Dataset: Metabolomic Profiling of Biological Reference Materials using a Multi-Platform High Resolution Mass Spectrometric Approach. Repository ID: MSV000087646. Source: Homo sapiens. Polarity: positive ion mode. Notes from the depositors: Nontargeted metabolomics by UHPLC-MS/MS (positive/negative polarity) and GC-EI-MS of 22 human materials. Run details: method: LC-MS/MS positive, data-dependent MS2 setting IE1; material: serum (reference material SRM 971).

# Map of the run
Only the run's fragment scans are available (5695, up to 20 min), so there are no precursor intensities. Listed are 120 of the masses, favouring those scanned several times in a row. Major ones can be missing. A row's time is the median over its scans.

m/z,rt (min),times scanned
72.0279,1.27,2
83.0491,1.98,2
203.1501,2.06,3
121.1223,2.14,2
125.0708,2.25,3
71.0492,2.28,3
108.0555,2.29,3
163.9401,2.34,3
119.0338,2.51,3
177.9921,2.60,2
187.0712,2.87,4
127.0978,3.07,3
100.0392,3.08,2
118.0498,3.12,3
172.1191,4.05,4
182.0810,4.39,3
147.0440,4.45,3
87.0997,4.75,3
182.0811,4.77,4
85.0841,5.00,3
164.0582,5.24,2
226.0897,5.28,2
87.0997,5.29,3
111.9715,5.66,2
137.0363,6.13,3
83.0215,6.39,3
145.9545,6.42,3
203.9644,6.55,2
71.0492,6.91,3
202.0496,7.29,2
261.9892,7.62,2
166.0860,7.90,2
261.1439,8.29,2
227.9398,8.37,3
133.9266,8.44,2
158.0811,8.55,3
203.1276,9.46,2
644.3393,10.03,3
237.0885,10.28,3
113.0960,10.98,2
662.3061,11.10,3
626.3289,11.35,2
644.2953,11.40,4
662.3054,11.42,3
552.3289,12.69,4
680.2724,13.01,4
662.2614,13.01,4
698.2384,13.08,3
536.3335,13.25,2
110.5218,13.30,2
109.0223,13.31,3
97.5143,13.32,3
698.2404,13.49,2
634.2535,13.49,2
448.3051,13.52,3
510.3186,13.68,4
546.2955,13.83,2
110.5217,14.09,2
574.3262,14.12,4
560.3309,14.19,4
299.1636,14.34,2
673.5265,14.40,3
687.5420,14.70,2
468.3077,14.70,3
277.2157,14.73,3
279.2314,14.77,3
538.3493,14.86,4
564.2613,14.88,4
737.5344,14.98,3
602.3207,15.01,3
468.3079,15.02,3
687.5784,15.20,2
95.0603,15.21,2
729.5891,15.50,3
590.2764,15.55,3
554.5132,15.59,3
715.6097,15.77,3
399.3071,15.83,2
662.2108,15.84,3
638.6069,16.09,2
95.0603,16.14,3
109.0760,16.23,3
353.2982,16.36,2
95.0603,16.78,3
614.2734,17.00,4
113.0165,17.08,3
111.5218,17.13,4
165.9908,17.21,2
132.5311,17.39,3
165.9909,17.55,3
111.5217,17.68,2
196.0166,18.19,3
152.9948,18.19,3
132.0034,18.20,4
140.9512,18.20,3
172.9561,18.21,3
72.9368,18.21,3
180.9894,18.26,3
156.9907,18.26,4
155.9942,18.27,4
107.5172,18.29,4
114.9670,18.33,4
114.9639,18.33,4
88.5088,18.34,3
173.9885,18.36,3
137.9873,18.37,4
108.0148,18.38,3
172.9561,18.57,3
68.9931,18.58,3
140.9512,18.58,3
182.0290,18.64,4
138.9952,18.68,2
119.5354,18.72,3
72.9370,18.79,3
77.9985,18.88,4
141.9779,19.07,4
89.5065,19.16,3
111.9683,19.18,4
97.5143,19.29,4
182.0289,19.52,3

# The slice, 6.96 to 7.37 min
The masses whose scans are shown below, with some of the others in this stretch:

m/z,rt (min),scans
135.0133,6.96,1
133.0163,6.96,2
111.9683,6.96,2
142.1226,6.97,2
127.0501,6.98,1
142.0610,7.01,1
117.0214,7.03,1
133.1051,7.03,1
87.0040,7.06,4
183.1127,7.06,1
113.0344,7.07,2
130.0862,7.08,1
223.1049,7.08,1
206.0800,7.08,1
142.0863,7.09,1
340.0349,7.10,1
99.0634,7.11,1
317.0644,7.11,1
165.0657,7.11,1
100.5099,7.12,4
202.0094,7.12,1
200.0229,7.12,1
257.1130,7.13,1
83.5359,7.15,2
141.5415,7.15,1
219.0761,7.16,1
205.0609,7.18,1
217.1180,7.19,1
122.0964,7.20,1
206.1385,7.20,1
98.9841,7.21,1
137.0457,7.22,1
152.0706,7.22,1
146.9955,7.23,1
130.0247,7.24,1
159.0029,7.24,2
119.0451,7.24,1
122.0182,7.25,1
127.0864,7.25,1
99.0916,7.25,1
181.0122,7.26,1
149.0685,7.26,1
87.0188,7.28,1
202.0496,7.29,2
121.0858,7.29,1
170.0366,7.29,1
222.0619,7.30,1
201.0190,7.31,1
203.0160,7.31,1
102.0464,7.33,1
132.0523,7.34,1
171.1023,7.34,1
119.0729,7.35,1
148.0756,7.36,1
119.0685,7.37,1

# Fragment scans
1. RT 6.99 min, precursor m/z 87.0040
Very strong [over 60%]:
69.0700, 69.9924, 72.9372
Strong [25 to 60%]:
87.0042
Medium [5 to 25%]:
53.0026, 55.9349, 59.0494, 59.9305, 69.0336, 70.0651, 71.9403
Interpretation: Unknown.

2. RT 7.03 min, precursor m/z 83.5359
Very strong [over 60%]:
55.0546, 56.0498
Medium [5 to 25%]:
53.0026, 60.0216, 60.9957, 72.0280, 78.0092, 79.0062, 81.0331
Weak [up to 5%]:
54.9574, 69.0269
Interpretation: Unknown.

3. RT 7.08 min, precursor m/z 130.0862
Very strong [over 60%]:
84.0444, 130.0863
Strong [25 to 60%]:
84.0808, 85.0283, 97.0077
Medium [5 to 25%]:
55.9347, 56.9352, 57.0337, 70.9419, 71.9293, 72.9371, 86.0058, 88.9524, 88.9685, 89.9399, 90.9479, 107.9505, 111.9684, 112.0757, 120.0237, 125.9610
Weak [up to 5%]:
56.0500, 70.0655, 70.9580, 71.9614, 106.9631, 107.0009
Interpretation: The ion is C6H12NO2+.

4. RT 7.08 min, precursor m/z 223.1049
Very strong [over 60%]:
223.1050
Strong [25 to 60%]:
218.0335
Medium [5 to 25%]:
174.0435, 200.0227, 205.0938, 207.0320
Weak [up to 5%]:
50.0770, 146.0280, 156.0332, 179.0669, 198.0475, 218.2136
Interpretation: Best ion formula, uncertain: C9H16N2NaO3+. This scan alone may not settle the call.

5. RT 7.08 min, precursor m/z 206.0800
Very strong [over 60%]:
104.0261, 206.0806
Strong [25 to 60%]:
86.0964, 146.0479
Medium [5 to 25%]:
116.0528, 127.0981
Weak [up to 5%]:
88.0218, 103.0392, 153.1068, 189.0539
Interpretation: Best ion formula, uncertain: C6H13ClN5O+.
Peaks:
206.0806 C6H13ClN5O+ (precursor)
189.0539 C6H10ClN4O+ (NH3 lost)
146.0479 C5H9ClN3+ (CH4N2O lost)
127.0981 C5H11N4+ (CH2ClNO lost)
104.0261 C4H7ClN+

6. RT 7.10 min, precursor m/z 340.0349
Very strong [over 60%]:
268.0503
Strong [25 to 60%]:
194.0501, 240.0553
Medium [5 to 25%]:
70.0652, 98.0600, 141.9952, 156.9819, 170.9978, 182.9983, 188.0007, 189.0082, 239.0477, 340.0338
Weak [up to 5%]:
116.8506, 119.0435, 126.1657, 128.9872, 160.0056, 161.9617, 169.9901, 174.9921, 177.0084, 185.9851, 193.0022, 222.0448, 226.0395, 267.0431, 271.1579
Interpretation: Probably not a sample metabolite as such: iron adduct ion, FeC12H16N2O6+.

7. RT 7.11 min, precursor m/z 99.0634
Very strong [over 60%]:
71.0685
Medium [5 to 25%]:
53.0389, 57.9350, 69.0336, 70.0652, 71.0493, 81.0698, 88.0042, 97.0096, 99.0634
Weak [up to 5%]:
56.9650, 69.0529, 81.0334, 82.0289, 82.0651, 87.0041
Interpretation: Best ion formula, uncertain: C5H8NO+. The selected precursor is its M+1 isotope peak.

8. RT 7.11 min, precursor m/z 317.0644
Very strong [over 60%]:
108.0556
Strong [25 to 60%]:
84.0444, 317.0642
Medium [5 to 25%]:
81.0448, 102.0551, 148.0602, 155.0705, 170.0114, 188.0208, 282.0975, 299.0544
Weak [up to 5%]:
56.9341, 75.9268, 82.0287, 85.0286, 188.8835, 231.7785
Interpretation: Fragments with one fitting formula: 155.0705 C8H11O3+, 148.0602 C5H10NO4+, 108.0556 C5H6N3+, 102.0551 C4H8NO2+, 84.0444 C4H6NO+, 81.0448 C4H5N2+. Commonly read as 84.0444 (glutamate or glutamine fragment), though other structures fit. Tentative formulas, best first: C10H14N4O6P+, score 0.45; C11H14ClN4O5+, score 0.08.

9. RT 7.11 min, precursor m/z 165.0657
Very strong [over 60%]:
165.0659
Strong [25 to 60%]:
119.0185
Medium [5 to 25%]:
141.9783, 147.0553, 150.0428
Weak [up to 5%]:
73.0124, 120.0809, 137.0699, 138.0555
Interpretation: The ion is C8H9N2O2+.

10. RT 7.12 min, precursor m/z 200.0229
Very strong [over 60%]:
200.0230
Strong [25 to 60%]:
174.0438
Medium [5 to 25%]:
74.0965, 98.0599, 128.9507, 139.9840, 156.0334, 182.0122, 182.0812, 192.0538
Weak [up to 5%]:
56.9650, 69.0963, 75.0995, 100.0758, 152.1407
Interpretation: Probably not a sample metabolite as such: calcium adduct ion, CaC6H10NO4+.

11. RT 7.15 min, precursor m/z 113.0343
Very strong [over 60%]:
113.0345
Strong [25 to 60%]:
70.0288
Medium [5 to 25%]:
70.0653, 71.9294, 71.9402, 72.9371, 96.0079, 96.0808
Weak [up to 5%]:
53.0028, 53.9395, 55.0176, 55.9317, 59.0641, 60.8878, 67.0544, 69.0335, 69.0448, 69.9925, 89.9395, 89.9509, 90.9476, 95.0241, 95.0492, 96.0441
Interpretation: [M+H]+ of C4H4N2O2; best candidate, uncertain: Uracil, O=c1cc[nH]c(=O)[nH]1.

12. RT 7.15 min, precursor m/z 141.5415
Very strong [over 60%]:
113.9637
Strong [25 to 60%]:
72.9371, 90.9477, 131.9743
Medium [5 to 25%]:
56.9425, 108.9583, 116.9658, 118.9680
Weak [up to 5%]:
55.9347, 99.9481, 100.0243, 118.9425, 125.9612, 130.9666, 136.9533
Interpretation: Likely inorganic or metal-containing ion.

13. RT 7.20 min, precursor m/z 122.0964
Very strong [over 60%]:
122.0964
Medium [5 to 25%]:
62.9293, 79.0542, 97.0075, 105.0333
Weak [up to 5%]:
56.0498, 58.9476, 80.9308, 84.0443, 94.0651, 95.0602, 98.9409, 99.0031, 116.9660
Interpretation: Ion C8H12N+, likely [M+H]+ of C8H11N; structure open.

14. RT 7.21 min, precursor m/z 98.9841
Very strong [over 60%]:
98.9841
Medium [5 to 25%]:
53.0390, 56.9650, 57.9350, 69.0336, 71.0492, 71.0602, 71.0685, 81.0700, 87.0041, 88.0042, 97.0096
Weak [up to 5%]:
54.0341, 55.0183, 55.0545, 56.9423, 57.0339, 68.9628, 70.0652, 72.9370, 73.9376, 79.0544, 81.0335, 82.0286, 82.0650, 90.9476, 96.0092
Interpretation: No annotation.

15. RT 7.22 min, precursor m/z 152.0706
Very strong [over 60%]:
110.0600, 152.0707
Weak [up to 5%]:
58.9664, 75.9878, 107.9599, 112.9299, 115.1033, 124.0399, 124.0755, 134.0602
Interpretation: Likely Acetaminophen, CC(=O)Nc1ccc(O)cc1 (C8H9NO2, [M+H]+).
Candidates for C8H9NO2 [M+H]+, with the chance of each:
0.72 Acetaminophen, CC(=O)Nc1ccc(O)cc1
0.28 none of these
Peaks:
152.0707 C8H10NO2+ (precursor)
134.0602 C8H8NO+ (H2O lost)
124.0755 C7H10NO+ (CO lost)
110.0600 C6H8NO+ (C2H2O lost)

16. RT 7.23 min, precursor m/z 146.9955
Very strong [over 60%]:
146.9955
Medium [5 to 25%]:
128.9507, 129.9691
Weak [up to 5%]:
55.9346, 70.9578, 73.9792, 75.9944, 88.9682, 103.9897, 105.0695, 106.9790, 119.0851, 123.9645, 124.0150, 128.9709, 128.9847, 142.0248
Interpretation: [M+H]+ of C4H3ClN2O2; probably 5-Chloro-uracil, O=c1[nH]cc(Cl)c(=O)[nH]1 or a near isomer.

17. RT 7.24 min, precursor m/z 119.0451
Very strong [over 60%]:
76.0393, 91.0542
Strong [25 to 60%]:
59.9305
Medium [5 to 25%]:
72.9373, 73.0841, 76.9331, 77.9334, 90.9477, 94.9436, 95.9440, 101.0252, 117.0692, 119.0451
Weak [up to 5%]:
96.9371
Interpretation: Best ion formula, uncertain: C3H7N2O3+. This scan alone may not settle the call.

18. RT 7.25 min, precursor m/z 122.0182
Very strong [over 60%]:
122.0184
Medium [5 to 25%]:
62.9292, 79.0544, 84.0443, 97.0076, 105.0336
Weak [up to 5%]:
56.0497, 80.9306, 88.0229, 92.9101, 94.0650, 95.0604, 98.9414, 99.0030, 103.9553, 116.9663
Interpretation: No confident match or formula.

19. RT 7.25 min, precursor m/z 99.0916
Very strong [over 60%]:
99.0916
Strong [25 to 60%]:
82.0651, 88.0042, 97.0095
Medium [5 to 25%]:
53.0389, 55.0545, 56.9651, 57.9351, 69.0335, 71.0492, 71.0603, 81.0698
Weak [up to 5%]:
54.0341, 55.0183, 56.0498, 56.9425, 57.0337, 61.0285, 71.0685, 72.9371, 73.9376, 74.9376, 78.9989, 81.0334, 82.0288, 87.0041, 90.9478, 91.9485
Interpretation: Ion C5H11N2+, likely [M+H]+ of C5H10N2; structure open.

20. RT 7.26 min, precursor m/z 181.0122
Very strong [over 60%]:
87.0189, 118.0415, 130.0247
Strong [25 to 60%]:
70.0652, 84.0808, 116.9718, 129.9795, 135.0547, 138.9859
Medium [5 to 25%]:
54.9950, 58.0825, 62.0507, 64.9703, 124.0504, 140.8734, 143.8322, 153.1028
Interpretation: No annotation.

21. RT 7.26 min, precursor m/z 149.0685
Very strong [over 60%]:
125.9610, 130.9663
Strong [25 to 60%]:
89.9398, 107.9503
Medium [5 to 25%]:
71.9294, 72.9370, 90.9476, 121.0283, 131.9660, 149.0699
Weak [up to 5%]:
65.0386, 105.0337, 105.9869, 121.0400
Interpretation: The ion is C6H10N2NaO+. Another ion of the same compound would help confirm this.

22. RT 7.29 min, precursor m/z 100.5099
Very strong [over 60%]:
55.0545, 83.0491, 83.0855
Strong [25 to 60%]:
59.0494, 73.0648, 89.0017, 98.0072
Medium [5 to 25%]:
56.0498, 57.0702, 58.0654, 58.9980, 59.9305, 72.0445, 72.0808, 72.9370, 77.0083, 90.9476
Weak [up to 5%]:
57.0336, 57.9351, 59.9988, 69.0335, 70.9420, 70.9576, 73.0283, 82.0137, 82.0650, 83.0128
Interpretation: No confident match or formula.

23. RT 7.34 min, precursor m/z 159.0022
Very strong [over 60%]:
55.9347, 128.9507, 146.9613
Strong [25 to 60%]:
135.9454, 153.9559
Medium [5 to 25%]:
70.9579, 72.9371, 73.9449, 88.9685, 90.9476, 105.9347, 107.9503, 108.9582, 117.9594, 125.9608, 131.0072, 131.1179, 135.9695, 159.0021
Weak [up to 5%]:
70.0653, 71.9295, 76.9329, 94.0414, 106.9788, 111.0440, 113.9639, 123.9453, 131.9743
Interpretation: Mass differences fit CO to 131.0072.

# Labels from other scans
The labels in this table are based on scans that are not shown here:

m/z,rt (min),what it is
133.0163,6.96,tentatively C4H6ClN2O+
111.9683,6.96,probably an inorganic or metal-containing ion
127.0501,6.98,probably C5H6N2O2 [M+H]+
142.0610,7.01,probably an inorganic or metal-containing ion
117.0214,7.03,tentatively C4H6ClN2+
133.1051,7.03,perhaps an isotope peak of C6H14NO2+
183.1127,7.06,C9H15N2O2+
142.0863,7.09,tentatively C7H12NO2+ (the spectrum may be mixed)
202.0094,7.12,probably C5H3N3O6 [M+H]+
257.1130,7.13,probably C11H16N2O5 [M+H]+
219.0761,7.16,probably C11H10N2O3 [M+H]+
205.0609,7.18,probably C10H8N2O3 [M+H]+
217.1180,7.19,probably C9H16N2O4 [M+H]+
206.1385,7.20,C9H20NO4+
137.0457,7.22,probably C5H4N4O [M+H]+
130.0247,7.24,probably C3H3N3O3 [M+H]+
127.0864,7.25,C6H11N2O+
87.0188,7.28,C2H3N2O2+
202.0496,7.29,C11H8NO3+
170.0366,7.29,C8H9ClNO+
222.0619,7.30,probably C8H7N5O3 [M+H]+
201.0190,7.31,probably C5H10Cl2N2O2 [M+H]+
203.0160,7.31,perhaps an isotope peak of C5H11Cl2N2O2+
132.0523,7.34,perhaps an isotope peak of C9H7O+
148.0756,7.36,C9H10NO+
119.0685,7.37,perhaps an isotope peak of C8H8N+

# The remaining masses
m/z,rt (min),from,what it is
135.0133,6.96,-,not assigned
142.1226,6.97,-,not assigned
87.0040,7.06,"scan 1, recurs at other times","not assigned (perhaps background, or a peak's tail)"
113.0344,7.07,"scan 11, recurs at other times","tentatively Uracil, C4H4N2O2 [M+H]+ (perhaps background, or a peak's tail)"
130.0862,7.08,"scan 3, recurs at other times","probably C6H12NO2+ (perhaps background, or a peak's tail)"
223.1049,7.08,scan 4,tentatively C9H16N2NaO3+
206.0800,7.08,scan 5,tentatively C6H13ClN5O+
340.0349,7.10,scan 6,probably an iron adduct ion
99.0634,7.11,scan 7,perhaps an isotope peak of C5H8NO+
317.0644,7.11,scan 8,not assigned
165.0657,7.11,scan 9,probably C8H9N2O2+
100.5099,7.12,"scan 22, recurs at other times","not assigned (perhaps background, or a peak's tail)"
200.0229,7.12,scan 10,probably a calcium adduct ion
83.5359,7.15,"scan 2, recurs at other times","not assigned (perhaps background, or a peak's tail)"
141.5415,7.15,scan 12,probably an inorganic or metal-containing ion
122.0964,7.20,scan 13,probably C8H11N [M+H]+
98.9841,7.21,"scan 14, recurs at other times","not assigned (perhaps background, or a peak's tail)"
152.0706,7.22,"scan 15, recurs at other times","likely Acetaminophen, C8H9NO2 [M+H]+ (perhaps background, or a peak's tail)"
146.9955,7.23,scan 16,"likely 5-Chloro-uracil or an isomer, C4H3ClN2O2 [M+H]+, often an added standard"
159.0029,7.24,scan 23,not assigned
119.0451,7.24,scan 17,tentatively C3H7N2O3+
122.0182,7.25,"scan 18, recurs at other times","not assigned (perhaps background, or a peak's tail)"
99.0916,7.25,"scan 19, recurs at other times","probably C5H10N2 [M+H]+ (perhaps background, or a peak's tail)"
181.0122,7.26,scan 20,not assigned
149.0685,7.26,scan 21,probably C6H10N2NaO+
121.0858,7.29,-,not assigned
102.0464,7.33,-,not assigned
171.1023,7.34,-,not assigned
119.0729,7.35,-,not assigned